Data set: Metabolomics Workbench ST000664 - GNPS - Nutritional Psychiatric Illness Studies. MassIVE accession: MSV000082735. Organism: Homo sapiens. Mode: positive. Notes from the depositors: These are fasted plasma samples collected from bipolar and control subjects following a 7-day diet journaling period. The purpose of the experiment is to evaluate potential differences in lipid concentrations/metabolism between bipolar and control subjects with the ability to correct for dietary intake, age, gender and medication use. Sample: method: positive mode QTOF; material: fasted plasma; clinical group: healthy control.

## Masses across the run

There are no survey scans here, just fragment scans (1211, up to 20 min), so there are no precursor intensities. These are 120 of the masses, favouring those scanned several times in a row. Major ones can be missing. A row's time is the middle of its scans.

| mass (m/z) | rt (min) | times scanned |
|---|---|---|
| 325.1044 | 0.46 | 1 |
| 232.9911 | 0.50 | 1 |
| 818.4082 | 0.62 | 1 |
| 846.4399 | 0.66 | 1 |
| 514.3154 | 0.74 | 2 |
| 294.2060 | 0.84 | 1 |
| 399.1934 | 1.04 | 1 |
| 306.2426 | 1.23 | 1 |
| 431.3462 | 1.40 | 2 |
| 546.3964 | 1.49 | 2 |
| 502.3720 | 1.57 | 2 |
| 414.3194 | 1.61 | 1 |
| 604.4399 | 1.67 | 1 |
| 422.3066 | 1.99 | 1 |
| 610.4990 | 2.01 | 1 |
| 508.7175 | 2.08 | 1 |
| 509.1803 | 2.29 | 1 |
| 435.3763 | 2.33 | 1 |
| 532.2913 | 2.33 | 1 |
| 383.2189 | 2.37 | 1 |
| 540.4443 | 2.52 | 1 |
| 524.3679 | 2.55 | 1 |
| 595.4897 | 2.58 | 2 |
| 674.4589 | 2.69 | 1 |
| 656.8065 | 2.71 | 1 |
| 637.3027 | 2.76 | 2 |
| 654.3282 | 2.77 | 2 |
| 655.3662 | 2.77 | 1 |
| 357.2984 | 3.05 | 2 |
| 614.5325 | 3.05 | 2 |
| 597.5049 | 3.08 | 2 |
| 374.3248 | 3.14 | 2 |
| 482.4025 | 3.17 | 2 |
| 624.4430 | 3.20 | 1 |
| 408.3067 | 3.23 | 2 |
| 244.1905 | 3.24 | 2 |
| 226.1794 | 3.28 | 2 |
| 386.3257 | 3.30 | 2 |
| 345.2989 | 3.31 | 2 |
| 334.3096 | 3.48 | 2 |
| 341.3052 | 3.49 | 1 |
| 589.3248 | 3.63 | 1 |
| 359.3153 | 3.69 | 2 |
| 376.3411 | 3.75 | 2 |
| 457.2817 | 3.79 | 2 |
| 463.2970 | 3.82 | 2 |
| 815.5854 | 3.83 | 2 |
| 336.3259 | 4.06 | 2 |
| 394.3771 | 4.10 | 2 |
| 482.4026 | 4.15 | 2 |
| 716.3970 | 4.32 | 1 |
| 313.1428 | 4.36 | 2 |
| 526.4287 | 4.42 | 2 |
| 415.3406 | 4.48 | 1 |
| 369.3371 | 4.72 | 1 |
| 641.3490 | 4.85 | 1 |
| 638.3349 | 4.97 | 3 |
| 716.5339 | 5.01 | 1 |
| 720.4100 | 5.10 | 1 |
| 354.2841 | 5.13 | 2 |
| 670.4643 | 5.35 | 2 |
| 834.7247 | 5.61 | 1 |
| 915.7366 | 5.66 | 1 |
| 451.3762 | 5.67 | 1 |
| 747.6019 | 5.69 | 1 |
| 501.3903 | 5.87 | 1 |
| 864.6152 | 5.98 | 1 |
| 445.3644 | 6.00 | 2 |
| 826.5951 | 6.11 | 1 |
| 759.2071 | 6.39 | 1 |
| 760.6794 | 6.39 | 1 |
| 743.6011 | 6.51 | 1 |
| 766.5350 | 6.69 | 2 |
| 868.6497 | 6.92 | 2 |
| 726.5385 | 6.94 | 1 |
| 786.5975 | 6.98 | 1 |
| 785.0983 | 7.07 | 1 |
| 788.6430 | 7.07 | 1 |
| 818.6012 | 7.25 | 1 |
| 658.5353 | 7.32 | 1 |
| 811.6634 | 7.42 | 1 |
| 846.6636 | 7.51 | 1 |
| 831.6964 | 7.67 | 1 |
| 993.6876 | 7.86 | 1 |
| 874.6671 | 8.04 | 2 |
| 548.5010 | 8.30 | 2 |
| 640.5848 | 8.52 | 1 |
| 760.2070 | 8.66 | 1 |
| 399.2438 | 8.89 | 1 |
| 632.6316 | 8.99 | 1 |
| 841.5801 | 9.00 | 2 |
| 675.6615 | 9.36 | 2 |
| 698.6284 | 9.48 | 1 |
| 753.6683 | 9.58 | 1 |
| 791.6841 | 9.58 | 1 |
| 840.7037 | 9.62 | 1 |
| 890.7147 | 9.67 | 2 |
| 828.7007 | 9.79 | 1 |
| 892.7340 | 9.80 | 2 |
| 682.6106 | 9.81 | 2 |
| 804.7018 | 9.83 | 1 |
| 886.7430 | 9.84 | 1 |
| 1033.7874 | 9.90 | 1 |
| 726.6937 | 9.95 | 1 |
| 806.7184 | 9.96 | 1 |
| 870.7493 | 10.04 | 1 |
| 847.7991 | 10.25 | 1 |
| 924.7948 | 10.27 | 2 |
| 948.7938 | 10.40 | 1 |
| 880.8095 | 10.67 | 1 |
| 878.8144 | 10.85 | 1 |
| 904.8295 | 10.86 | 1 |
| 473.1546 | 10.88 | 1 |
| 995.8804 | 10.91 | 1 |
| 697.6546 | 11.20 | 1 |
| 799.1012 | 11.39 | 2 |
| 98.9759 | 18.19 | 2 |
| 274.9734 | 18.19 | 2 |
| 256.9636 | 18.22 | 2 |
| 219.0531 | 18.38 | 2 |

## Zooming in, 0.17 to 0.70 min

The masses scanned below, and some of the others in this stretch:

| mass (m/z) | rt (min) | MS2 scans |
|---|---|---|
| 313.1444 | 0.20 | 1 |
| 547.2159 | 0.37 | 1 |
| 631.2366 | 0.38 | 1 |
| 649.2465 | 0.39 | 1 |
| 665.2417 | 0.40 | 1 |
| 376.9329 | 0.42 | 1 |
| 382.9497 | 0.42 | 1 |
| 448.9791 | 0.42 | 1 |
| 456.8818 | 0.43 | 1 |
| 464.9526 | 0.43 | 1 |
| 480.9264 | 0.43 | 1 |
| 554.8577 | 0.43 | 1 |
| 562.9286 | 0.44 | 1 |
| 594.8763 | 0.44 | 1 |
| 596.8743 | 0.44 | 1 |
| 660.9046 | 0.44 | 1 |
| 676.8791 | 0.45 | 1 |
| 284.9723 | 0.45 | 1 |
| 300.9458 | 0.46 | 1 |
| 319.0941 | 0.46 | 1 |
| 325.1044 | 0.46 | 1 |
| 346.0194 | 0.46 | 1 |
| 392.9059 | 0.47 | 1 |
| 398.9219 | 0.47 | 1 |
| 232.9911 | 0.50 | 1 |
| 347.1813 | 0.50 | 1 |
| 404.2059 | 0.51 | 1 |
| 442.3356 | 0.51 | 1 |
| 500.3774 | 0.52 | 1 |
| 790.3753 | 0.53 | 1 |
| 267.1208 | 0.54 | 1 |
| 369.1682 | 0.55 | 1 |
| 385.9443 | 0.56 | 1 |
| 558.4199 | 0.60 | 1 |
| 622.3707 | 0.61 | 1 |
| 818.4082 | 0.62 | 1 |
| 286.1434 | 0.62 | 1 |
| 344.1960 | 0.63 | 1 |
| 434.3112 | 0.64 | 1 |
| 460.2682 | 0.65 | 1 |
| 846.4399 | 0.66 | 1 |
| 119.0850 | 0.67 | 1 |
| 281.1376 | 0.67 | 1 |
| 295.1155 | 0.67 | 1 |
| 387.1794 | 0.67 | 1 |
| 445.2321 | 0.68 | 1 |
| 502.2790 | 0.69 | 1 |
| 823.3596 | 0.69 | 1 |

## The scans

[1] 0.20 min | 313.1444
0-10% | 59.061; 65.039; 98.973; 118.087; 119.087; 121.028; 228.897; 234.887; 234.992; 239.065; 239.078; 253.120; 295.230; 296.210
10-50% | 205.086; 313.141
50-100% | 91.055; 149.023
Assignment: Likely Benzyl butyl phthalate, CCCCOC(=O)c1ccccc1C(=O)OCc1ccccc1 or a close isomer (C19H20O4, [M+H]+). (p = 0.80). Likely class: Benzene and substituted derivatives.
Ranked candidates for C19H20O4 [M+H]+:
- Benzyl butyl phthalate, CCCCOC(=O)c1ccccc1C(=O)OCc1ccccc1: 44%
- none of these: 56%
Peaks:
- m/z 91.055 C7H7+
- m/z 121.028 C7H5O2+
- m/z 149.023 C8H5O3+
- m/z 205.086 C12H13O3+
- m/z 313.141 C19H21O4+ precursor

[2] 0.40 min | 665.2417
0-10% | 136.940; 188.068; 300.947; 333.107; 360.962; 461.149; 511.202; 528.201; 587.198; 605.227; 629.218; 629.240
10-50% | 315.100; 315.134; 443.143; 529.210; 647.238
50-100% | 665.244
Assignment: Neutral losses: H2O to 647.238, C2H4O2 to 605.227, C6H6 to 587.198.

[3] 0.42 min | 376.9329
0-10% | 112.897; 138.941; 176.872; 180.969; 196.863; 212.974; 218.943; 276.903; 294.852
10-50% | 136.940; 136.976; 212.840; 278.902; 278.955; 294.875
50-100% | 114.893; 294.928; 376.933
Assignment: Reads as inorganic or metal-containing ion. (p = 0.80)

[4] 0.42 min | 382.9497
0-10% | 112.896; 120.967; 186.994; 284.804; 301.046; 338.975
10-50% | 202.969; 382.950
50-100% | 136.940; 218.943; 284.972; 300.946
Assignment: Reads as inorganic or metal-containing ion. (p = 0.80)

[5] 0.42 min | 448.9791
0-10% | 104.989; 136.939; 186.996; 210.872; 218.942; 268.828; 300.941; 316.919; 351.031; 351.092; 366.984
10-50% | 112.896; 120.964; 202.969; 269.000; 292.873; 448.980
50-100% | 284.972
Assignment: Reads as inorganic or metal-containing ion. (p = 0.80)

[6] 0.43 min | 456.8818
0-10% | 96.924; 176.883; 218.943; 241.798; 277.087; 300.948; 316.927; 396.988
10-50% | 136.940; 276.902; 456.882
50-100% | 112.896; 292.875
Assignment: Reads as inorganic or metal-containing ion. (p = 0.80)

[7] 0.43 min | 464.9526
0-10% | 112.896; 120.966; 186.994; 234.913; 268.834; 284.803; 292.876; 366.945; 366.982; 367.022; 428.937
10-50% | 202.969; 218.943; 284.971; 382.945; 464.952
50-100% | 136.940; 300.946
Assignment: Reads as inorganic or metal-containing ion. (p = 0.80)

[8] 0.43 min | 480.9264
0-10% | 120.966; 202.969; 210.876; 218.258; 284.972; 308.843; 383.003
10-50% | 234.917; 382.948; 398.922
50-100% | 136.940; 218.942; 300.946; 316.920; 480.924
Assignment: Reads as inorganic or metal-containing ion. (p = 0.80)

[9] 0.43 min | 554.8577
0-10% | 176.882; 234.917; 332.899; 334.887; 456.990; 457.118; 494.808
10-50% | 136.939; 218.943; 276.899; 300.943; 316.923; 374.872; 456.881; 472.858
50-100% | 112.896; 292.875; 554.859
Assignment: Reads as inorganic or metal-containing ion. (p = 0.80)

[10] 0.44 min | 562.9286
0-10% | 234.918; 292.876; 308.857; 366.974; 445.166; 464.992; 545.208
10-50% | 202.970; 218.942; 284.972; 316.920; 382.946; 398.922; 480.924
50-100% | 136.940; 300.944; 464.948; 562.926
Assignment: Reads as inorganic or metal-containing ion. (p = 0.80)

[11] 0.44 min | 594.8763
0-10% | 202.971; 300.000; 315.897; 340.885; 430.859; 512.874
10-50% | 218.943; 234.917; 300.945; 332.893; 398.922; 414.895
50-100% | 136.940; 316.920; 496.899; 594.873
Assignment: Reads as inorganic or metal-containing ion. (p = 0.80)

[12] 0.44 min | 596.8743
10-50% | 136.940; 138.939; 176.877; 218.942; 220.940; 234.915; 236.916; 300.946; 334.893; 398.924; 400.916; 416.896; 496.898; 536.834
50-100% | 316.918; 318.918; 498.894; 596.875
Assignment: Reads as inorganic or metal-containing ion. (p = 0.80)

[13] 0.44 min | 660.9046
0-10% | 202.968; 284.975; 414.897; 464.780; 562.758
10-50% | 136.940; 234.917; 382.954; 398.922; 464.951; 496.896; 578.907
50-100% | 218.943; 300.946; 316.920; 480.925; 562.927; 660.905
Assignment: Reads as inorganic or metal-containing ion. (p = 0.80)

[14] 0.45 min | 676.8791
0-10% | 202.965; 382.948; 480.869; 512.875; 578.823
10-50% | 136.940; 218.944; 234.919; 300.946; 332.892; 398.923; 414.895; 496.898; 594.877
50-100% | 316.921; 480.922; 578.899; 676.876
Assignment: Reads as inorganic or metal-containing ion. (p = 0.80)

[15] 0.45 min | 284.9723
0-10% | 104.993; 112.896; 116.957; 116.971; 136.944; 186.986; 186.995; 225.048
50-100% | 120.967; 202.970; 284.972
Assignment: Reads as inorganic or metal-containing ion. (p = 0.80)

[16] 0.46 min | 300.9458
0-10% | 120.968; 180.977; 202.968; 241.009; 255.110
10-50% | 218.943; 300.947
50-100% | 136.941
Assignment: Reads as inorganic or metal-containing ion. (p = 0.80)

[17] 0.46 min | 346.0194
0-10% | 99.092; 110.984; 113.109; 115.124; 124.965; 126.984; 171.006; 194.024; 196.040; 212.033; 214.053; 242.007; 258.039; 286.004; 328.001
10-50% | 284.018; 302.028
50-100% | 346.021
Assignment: Reads as metal adduct ion. (p = 0.65)

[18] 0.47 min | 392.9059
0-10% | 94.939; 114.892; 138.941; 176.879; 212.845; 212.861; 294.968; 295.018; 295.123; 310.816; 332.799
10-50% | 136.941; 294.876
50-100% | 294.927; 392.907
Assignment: Reads as inorganic or metal-containing ion. (p = 0.80)

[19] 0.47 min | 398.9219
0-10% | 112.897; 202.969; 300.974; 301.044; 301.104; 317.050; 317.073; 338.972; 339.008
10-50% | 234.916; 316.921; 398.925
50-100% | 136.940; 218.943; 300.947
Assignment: Reads as inorganic or metal-containing ion. (p = 0.80)

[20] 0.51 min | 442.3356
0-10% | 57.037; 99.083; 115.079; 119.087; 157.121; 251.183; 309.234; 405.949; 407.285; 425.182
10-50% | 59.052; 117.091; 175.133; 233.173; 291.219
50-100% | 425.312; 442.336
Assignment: Likely PPG (7), CC(O)COC(C)COC(C)COC(C)COC(C)COC(C)COC(C)CO or a close isomer (C21H44O8, [M+NH4]+). (p = 0.78). Likely class: Organooxygen compounds.
Ranked candidates for C21H44O8 [M+NH4]+:
- PPG (7), CC(O)COC(C)COC(C)COC(C)COC(C)COC(C)COC(C)CO: 41%
- CC(O)COCC(C)OCC(C)OCC(C)OCC(C)OCC(C)OCC(C)O: 7%
- OCCCOCCCOCCCOCCCOCCCOCCCOCCCO: 6%
- none of these: 46%
Peaks:
- m/z 117.091 C6H13O2+
- m/z 175.133 C9H19O3+
- m/z 425.312 C21H45O8+ loss of NH3
- m/z 442.336 C21H48NO8+ precursor

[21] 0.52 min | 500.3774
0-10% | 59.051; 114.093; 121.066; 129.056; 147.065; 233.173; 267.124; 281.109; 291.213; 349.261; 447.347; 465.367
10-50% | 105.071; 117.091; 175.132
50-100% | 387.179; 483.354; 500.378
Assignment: Tentatively PPG (8), CC(O)COC(C)COC(C)COC(C)COC(C)COC(C)COC(C)COC(C)CO (C24H50O9, [M+NH4]+). (p = 0.70). Likely class: Organooxygen compounds.
Ranked candidates for C24H50O9 [M+NH4]+:
- PPG (8), CC(O)COC(C)COC(C)COC(C)COC(C)COC(C)COC(C)COC(C)CO: 70%
- CC(O)COC(C)COC(C)COC(C)COCC(C)OCC(C)OCC(C)OCC(C)O: 8%
- OCCCOCCCOCCCOCCCOCCCOCCCOCCCOCCCO: 4%
- none of these: 18%
Peaks:
- m/z 105.071 C8H9+
- m/z 117.091 C6H13O2+
- m/z 121.066 C8H9O+
- m/z 175.132 C9H19O3+
- m/z 233.173 C12H25O4+
- m/z 483.354 C24H51O9+ loss of NH3
- m/z 500.378 C24H54NO9+ precursor

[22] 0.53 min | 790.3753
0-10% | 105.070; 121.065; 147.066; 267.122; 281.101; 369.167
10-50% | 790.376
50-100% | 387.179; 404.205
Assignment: Tentatively Cc1ccc(C2OC3COC(c4ccc(C)cc4)OC3C(C(O)CO)O2)cc1 (C22H26O6, [2M+NH4]+). This ion alone may not settle the call. (p = 0.51).
Peaks:
- m/z 105.070 C8H9+
- m/z 267.122 C14H19O5+
- m/z 387.179 C22H27O6+
- m/z 404.205 C22H30NO6+
- m/z 790.376 C44H56NO12+ precursor

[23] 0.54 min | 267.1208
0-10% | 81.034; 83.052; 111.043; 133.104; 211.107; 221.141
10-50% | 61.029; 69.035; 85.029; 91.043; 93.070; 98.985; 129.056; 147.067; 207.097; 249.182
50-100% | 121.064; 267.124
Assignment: Ion formula probably C14H19O5+. This scan alone may not settle the call.

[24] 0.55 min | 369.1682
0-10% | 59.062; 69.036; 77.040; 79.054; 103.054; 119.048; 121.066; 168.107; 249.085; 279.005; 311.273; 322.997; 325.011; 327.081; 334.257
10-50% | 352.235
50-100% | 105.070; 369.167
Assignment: Comes out with scan 22, and together they fit one molecule, C22H26O6, as [2M+NH4]+ there and [M+H-H2O]+ here. The ion is then C22H25O5+.
Peaks:
- m/z 79.054 C6H7+
- m/z 103.054 C8H7+
- m/z 105.070 C8H9+
- m/z 119.048 C8H7O+
- m/z 121.066 C8H9O+
- m/z 369.167 C22H25O5+ precursor

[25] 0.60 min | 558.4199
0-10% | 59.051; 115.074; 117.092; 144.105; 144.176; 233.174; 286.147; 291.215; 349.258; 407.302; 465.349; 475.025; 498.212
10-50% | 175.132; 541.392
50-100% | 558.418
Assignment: Tentatively PPG (9), CC(O)COC(C)COC(C)COC(C)COC(C)COC(C)COC(C)COC(C)COC(C)CO (C27H56O10, [M+NH4]+). (p = 0.67).
Ranked candidates for C27H56O10 [M+NH4]+:
- PPG (9), CC(O)COC(C)COC(C)COC(C)COC(C)COC(C)COC(C)COC(C)COC(C)CO: 67%
- none of these: 33%
Peaks:
- m/z 117.092 C6H13O2+
- m/z 175.132 C9H19O3+
- m/z 233.174 C12H25O4+
- m/z 291.215 C15H31O5+
- m/z 541.392 C27H57O10+ loss of NH3
- m/z 558.418 C27H60NO10+ precursor

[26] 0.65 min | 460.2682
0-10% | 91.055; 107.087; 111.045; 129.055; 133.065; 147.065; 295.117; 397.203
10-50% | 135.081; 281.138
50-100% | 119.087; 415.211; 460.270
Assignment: Ion formula probably C26H38NO6+. (p = 0.59).
Peaks:
- m/z 135.081 C9H11O+
- m/z 281.138 C15H21O5+
- m/z 415.211 C24H31O6+ loss of C2H7N
- m/z 460.270 C26H38NO6+ precursor

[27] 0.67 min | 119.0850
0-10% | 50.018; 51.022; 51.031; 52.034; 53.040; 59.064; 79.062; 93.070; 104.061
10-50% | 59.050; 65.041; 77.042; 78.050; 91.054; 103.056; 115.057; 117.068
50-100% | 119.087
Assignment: Neutral losses: C2H4 to 91.054, C2H4O2 to 59.064. By mass alone: 93.070 C7H9+, 91.054 C7H7+. Often a marker: 91.054 (benzyl or tropylium); isomers are possible.

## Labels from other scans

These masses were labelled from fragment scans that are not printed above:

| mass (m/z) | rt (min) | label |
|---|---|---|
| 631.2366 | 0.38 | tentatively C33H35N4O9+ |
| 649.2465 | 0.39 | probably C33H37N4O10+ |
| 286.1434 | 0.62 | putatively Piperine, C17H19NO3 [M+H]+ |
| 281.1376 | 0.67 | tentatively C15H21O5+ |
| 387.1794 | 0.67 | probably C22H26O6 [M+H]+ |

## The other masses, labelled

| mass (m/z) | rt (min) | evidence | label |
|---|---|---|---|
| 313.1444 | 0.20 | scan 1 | likely Benzyl butyl phthalate or an isomer, C19H20O4 [M+H]+, usually a lab contaminant |
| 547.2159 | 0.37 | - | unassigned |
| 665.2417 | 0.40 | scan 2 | unassigned |
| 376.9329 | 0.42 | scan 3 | probably an inorganic or metal-containing ion |
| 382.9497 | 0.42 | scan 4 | probably an inorganic or metal-containing ion |
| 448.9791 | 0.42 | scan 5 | probably an inorganic or metal-containing ion |
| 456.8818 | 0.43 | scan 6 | probably an inorganic or metal-containing ion |
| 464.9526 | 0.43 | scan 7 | probably an inorganic or metal-containing ion |
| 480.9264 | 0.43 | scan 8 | probably an inorganic or metal-containing ion |
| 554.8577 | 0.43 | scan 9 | probably an inorganic or metal-containing ion |
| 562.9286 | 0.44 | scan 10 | probably an inorganic or metal-containing ion |
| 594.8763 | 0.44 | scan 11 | probably an inorganic or metal-containing ion |
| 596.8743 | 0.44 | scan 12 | probably an inorganic or metal-containing ion |
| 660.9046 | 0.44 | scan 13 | probably an inorganic or metal-containing ion |
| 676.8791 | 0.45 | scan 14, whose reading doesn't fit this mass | unassigned |
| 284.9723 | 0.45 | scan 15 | probably an inorganic or metal-containing ion |
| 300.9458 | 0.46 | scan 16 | probably an inorganic or metal-containing ion |
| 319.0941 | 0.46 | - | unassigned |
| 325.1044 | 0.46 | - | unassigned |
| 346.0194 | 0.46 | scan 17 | probably a metal adduct ion |
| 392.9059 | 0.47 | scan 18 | probably an inorganic or metal-containing ion |
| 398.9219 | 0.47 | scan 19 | probably an inorganic or metal-containing ion |
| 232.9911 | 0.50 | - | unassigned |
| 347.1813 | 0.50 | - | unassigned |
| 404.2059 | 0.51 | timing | probably [M+NH4]+ of the molecule that gives 790.3753 (C22H26O6) |
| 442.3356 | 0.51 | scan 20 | likely PPG (7) or an isomer, C21H44O8 [M+NH4]+, usually a lab contaminant |
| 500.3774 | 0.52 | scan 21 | tentatively PPG (8), C24H50O9 [M+NH4]+, usually a lab contaminant |
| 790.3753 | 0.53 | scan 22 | tentatively Cc1ccc(C2OC3COC(c4ccc(C)cc4)OC3C(C(O)CO)O2)cc1, C22H26O6 [2M+NH4]+ |
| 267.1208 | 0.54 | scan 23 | tentatively C14H19O5+ |
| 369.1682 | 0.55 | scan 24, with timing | probably [M+H-H2O]+ of the molecule that gives 790.3753 (C22H26O6) |
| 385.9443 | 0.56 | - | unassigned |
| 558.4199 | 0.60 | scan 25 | tentatively PPG (9), C27H56O10 [M+NH4]+, usually a lab contaminant |
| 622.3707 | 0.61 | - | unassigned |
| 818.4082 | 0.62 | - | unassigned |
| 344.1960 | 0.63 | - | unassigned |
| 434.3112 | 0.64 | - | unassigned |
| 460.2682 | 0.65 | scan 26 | tentatively C26H38NO6+ |
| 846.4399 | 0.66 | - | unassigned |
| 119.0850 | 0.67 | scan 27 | unassigned |
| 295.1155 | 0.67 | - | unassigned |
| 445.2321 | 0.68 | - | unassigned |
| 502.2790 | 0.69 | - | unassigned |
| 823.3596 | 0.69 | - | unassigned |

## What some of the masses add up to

- At 0.53 min, 3 masses probably come from one molecule, tentatively Cc1ccc(C2OC3COC(c4ccc(C)cc4)OC3C(C(O)CO)O2)cc1 (C22H26O6): 790.3753 [2M+NH4]+, 404.2059 [M+NH4]+ and 369.1682 [M+H-H2O]+.